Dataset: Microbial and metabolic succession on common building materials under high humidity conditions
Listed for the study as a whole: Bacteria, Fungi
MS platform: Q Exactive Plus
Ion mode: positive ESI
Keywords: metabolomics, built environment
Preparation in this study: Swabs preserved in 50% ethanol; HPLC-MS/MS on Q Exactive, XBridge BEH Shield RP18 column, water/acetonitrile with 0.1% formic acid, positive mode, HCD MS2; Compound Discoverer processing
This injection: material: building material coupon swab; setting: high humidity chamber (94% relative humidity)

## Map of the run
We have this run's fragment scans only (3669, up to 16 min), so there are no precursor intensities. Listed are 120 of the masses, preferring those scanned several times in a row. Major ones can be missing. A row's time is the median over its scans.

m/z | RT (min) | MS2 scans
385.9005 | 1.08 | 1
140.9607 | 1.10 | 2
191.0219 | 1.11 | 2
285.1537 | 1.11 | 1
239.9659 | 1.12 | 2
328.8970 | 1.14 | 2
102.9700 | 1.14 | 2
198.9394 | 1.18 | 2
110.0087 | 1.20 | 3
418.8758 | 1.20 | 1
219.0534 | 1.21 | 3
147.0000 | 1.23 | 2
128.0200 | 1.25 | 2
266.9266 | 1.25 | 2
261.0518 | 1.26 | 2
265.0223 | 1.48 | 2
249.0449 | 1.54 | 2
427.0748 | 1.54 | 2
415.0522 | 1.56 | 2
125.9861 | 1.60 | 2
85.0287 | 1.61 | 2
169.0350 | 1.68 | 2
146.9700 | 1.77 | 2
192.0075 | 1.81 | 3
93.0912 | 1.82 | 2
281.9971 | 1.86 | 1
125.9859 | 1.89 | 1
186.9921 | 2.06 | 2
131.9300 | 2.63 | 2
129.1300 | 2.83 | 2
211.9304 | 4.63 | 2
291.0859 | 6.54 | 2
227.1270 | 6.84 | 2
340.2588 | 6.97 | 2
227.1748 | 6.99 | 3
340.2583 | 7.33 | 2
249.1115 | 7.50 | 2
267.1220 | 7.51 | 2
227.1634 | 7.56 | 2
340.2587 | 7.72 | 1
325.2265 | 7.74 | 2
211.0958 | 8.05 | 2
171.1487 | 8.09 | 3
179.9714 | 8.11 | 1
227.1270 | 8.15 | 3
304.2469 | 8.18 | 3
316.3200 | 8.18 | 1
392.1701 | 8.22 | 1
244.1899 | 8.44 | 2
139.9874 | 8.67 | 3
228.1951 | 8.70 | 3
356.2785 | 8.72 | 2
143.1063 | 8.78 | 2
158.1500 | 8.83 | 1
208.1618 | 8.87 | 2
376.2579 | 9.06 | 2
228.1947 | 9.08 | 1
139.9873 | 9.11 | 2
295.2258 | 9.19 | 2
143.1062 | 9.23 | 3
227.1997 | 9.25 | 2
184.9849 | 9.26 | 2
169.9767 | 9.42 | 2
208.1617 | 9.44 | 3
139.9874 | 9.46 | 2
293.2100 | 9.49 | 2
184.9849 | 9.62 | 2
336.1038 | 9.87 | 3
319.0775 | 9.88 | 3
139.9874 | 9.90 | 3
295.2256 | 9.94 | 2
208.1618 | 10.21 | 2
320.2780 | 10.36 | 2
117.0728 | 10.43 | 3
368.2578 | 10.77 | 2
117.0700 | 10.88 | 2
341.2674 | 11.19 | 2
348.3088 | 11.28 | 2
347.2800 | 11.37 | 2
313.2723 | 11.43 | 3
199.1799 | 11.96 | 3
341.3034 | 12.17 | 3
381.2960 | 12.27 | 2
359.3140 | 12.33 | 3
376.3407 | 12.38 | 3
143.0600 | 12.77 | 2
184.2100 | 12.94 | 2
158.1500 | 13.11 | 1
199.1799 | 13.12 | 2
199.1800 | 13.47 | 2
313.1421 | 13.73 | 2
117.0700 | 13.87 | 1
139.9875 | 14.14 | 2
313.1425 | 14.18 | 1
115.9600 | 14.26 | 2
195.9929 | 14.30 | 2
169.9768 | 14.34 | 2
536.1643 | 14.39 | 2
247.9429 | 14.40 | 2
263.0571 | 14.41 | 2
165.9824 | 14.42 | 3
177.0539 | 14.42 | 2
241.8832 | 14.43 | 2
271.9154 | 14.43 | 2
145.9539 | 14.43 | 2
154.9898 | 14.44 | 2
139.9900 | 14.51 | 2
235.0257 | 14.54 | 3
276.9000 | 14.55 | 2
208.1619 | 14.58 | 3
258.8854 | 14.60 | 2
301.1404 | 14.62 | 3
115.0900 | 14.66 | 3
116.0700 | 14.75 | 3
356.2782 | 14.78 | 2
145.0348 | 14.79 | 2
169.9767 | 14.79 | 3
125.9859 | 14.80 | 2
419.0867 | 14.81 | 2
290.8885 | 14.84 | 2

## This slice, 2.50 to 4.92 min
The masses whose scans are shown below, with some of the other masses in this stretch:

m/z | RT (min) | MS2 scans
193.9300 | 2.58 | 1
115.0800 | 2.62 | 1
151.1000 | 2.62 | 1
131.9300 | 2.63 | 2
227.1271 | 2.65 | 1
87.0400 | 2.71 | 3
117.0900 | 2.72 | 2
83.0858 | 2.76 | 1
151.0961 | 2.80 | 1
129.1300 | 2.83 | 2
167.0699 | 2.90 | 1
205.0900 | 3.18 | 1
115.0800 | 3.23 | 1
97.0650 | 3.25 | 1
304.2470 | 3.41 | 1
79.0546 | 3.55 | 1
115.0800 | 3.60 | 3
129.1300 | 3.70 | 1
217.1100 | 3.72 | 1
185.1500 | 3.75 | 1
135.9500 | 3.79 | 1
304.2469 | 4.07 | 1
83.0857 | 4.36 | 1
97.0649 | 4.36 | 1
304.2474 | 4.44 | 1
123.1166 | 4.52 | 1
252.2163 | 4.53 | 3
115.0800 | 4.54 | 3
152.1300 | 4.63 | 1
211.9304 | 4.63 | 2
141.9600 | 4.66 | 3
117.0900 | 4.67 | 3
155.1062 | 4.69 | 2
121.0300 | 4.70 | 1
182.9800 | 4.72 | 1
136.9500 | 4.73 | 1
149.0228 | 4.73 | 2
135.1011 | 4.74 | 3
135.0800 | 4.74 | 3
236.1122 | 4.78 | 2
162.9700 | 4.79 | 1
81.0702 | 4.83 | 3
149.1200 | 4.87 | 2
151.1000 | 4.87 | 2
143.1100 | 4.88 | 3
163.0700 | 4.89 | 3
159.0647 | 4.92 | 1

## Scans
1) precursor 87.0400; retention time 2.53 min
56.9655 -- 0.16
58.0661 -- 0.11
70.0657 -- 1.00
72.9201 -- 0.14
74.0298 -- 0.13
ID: Formula: undetermined. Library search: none.

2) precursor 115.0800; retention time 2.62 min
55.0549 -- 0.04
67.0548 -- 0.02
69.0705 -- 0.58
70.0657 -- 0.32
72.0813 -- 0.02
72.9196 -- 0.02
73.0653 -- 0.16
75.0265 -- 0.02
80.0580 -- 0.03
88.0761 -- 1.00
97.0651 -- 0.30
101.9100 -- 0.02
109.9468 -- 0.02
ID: Formula: undetermined. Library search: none.

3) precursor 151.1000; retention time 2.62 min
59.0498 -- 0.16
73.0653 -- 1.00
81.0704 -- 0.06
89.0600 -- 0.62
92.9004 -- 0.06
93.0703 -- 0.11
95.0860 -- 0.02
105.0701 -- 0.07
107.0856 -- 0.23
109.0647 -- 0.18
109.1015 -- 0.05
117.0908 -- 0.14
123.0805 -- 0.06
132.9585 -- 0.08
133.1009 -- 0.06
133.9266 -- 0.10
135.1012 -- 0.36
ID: Fragments with one fitting formula: 109.1015 C8H13+, 107.0856 C8H11+, 105.0701 C8H9+, 93.0703 C7H9+, 81.0704 C6H9+. Formula: undetermined. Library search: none.

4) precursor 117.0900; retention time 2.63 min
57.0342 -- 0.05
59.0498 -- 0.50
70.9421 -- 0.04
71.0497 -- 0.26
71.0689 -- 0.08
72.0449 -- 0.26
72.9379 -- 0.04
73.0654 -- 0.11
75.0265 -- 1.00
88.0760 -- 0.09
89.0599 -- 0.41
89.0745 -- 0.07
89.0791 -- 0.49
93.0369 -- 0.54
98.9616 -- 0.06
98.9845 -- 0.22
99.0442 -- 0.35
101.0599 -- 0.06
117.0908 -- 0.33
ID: C6H13O2+; most likely C6H12O2 as [M+H]+. No structure assigned. Much of the strong signal is not assigned to this ion.

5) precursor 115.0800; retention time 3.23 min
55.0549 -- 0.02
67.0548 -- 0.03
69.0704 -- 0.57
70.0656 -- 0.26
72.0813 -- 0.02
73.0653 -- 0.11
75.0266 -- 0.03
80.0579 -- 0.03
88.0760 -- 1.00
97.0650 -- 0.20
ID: Formula: undetermined. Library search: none.

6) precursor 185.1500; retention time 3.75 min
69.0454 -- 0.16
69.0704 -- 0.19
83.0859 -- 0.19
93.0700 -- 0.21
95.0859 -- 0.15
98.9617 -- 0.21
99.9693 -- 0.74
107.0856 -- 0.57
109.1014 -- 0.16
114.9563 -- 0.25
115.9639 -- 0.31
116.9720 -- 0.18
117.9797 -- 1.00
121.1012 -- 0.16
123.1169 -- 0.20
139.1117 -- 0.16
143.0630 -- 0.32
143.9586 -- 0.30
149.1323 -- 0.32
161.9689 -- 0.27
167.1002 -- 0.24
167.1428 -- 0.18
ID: Formula: undetermined. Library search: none.

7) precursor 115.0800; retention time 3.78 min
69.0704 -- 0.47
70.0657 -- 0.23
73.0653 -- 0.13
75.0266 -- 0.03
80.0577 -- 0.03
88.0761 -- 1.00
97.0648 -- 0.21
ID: Formula: undetermined. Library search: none.

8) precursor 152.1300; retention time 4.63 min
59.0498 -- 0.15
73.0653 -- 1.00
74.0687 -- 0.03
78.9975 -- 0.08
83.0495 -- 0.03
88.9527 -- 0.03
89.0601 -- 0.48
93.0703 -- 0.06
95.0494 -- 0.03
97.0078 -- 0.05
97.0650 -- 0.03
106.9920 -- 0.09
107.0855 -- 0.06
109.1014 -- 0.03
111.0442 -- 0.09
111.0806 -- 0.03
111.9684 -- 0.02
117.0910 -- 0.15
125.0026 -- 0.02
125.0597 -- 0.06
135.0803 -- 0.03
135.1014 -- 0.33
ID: Fragments with one fitting formula: 107.0855 C8H11+, 93.0703 C7H9+. Formula: undetermined. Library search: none.

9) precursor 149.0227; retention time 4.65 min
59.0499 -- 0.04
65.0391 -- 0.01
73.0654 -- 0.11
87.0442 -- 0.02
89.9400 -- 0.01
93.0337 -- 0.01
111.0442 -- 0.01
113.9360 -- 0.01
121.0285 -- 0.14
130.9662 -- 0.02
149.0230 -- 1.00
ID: Composition C8H5O3+; not identified further.

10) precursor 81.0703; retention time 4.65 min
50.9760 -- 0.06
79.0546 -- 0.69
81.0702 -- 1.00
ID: Composition C6H9+; not identified further. A better scan would help confirm this.

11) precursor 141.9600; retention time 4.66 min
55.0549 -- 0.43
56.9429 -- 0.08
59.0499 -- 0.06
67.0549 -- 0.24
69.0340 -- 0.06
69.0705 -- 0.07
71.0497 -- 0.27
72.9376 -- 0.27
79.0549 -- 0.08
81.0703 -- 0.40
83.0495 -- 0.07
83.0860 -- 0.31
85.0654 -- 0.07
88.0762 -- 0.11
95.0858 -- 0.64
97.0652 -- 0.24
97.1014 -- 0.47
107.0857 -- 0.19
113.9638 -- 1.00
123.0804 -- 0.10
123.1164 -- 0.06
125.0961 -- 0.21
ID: Formula: undetermined. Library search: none.

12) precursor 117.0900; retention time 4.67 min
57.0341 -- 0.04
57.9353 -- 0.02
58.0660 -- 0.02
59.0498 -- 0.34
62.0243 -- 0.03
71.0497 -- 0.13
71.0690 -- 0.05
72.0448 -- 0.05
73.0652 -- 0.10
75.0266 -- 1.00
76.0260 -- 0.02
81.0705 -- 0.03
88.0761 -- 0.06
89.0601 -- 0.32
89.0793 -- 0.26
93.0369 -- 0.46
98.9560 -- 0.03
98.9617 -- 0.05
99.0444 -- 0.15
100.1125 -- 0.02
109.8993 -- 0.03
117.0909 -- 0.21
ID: C6H13O2+; most likely C6H12O2 as [M+H]+. No structure assigned. Much of the strong signal is not assigned to this ion.

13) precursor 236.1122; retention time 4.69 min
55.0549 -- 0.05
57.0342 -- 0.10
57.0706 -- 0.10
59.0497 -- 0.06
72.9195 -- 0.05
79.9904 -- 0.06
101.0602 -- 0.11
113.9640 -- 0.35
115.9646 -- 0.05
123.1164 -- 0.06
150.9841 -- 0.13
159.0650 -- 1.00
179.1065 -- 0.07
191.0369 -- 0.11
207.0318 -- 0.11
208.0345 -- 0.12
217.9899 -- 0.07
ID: Tentatively triacetin, CC(=O)OCC(COC(C)=O)OC(C)=O (C9H14O6, [M+NH4]+).
Possible structures for C9H14O6 [M+NH4]+ (probability):
  triacetin, CC(=O)OCC(COC(C)=O)OC(C)=O (0.56)
  1,1-diacetyloxypropan-2-yl acetate, CC(=O)OC(C)C(OC(C)=O)OC(C)=O (0.08)
  other (0.36)
Peak assignments:
  m/z 159.0650 C7H11O4+ (C2H7NO2 lost)
  m/z 101.0602 C5H9O2+
  m/z 59.0497 C3H7O+
  m/z 57.0706 C4H9+
  m/z 57.0342 C3H5O+
  m/z 55.0549 C4H7+

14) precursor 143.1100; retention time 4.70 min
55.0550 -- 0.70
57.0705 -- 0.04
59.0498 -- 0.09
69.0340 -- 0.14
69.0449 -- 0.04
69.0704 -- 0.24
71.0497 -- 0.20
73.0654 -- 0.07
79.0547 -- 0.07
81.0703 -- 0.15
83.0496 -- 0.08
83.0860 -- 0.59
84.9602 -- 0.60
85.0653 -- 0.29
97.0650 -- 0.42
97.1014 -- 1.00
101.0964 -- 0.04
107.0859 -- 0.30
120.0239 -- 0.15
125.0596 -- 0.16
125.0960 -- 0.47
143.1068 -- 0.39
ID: Formula: undetermined. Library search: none.

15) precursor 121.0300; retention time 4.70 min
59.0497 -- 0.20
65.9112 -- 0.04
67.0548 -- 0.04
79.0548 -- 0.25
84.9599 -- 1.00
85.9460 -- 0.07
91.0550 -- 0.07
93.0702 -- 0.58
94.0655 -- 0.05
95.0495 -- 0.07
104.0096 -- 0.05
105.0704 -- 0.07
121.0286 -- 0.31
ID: Best ion formula, uncertain: C7H5O2+. Much of the strong signal is not assigned to this ion.

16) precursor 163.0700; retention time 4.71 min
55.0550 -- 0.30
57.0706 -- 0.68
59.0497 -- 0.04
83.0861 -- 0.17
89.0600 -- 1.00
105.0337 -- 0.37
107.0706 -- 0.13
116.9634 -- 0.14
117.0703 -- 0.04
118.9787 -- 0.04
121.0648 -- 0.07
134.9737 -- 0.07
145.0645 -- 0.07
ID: Fragments with one fitting formula: 89.0600 C4H9O2+. Often a marker: 89.0600 (polyethylene glycol unit); isomers are possible. Formula: undetermined. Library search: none.

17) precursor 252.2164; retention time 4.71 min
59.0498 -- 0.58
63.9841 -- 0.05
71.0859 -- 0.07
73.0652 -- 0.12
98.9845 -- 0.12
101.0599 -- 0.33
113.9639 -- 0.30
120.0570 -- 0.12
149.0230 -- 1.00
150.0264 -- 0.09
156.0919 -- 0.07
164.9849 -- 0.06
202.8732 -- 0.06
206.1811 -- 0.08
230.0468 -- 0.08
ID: Formula: undetermined. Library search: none.

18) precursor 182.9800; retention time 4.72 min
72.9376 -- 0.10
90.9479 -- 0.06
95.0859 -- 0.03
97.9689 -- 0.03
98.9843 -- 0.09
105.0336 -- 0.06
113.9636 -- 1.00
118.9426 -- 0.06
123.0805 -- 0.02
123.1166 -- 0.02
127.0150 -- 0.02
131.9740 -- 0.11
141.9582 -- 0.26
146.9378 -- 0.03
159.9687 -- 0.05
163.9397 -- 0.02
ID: Likely inorganic or metal-containing ion.

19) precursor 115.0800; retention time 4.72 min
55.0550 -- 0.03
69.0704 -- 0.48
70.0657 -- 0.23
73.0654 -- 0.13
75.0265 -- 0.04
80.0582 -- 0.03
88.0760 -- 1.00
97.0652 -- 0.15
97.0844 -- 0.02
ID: Formula: undetermined. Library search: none.

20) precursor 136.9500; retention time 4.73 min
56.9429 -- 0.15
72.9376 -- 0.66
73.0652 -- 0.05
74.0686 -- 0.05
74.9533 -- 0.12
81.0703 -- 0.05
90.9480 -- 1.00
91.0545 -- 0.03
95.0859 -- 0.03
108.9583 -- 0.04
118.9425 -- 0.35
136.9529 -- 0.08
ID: Likely inorganic or metal-containing ion.

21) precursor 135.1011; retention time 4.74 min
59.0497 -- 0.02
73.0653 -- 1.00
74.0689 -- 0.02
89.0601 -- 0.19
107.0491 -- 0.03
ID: [M+H]+ of C6H14O3, probably 2-(2-Ethoxyethoxy)ethanol, CCOCCOCCO. Likely class: Organooxygen compounds.
Possible structures for C6H14O3 [M+H]+ (probability):
  2-(2-Ethoxyethoxy)ethanol, CCOCCOCCO (0.80)
  other (0.20)
Peak assignments:
  m/z 89.0601 C4H9O2+ (C2H6O lost)
  m/z 73.0653 C4H9O+ from *CCOCC

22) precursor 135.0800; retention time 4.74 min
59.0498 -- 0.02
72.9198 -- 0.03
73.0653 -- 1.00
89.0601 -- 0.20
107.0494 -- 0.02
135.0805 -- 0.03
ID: Composition C9H11O+; not identified further.

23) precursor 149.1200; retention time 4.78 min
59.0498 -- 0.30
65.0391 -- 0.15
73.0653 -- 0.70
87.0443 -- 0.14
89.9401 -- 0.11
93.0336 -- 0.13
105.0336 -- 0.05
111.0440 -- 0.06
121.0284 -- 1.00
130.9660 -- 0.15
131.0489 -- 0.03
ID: Formula: undetermined. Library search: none.

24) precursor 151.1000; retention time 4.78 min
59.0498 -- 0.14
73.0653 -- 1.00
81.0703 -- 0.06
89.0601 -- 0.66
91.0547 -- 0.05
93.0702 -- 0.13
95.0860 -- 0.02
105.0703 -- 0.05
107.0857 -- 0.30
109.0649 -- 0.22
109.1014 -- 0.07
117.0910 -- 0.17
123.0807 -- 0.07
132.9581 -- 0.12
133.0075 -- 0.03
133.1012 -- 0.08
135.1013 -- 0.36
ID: Fragments with one fitting formula: 109.1014 C8H13+, 107.0857 C8H11+, 93.0702 C7H9+, 81.0703 C6H9+. Formula: undetermined. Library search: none.

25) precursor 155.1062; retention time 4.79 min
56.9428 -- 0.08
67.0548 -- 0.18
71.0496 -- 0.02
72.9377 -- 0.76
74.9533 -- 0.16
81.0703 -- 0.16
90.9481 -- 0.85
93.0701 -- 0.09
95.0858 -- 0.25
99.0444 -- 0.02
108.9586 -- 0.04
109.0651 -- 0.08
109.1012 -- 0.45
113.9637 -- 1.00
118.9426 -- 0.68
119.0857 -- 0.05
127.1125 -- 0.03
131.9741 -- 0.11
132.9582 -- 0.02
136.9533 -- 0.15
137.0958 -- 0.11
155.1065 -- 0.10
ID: C9H15O2+; most likely C9H14O2 as [M+H]+. No structure assigned. Much of the strong signal is not assigned to this ion.

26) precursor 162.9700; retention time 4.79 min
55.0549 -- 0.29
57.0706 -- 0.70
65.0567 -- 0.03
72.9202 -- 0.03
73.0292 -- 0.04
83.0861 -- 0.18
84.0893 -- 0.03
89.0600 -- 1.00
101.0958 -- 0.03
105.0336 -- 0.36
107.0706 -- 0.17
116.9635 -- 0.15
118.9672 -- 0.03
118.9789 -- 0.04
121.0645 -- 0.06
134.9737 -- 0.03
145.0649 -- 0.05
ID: Formula: undetermined. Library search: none.

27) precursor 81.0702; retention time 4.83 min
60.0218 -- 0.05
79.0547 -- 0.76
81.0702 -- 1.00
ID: Best ion formula, uncertain: C6H9+.

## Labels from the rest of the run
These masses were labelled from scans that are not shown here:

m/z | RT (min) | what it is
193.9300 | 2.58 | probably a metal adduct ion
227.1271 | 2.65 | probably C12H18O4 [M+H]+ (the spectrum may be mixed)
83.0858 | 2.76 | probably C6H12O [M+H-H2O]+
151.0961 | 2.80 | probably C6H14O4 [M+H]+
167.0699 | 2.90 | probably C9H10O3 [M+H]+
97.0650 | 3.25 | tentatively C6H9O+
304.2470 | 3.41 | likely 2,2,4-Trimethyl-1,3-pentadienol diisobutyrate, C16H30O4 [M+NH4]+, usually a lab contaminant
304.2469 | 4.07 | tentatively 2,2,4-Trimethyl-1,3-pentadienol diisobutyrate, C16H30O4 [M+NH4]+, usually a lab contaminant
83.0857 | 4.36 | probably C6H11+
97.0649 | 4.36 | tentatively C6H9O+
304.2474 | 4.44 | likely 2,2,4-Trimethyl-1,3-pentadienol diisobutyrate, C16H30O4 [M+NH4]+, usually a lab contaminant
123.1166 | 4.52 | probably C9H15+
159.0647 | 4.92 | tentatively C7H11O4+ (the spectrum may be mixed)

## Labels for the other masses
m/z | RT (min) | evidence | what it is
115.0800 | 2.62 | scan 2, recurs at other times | unknown (perhaps background, or a peak's tail)
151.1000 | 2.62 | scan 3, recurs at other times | unknown (perhaps background, or a peak's tail)
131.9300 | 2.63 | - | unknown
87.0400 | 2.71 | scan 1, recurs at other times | unknown (perhaps background, or a peak's tail)
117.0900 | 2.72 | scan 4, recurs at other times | probably C6H12O2 [M+H]+ (the spectrum may be mixed) (perhaps background, or a peak's tail)
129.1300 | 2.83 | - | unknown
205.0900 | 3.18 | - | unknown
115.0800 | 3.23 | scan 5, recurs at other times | unknown (perhaps background, or a peak's tail)
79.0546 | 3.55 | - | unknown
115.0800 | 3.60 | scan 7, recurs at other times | unknown (perhaps background, or a peak's tail)
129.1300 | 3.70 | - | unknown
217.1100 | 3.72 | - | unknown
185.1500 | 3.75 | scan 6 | unknown
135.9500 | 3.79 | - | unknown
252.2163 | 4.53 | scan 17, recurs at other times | unknown (perhaps background, or a peak's tail)
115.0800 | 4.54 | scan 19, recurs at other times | unknown (perhaps background, or a peak's tail)
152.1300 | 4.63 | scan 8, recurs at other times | unknown (perhaps background, or a peak's tail)
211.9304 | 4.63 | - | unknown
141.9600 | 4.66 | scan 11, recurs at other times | unknown (perhaps background, or a peak's tail)
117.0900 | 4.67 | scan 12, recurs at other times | probably C6H12O2 [M+H]+ (the spectrum may be mixed) (perhaps background, or a peak's tail)
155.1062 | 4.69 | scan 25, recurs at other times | probably C9H14O2 [M+H]+ (the spectrum may be mixed) (perhaps background, or a peak's tail)
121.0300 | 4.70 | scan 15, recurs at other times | tentatively C7H5O2+ (the spectrum may be mixed) (perhaps background, or a peak's tail)
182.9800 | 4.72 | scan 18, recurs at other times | probably an inorganic or metal-containing ion (perhaps background, or a peak's tail)
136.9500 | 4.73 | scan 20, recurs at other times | probably an inorganic or metal-containing ion (perhaps background, or a peak's tail)
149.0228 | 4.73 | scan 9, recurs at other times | probably C8H5O3+ (perhaps background, or a peak's tail)
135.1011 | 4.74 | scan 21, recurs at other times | likely 2-(2-Ethoxyethoxy)ethanol, C6H14O3 [M+H]+, usually a lab contaminant (perhaps background, or a peak's tail)
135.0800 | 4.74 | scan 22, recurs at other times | probably C9H11O+ (perhaps background, or a peak's tail)
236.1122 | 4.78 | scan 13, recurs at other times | tentatively triacetin, C9H14O6 [M+NH4]+ (perhaps background, or a peak's tail)
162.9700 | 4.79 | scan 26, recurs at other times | unknown (perhaps background, or a peak's tail)
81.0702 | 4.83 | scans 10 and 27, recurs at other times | probably C6H9+ (perhaps background, or a peak's tail)
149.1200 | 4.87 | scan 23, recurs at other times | unknown (perhaps background, or a peak's tail)
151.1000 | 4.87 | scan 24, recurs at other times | unknown (perhaps background, or a peak's tail)
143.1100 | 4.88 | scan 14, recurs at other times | unknown (perhaps background, or a peak's tail)
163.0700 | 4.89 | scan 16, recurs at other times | unknown (perhaps background, or a peak's tail)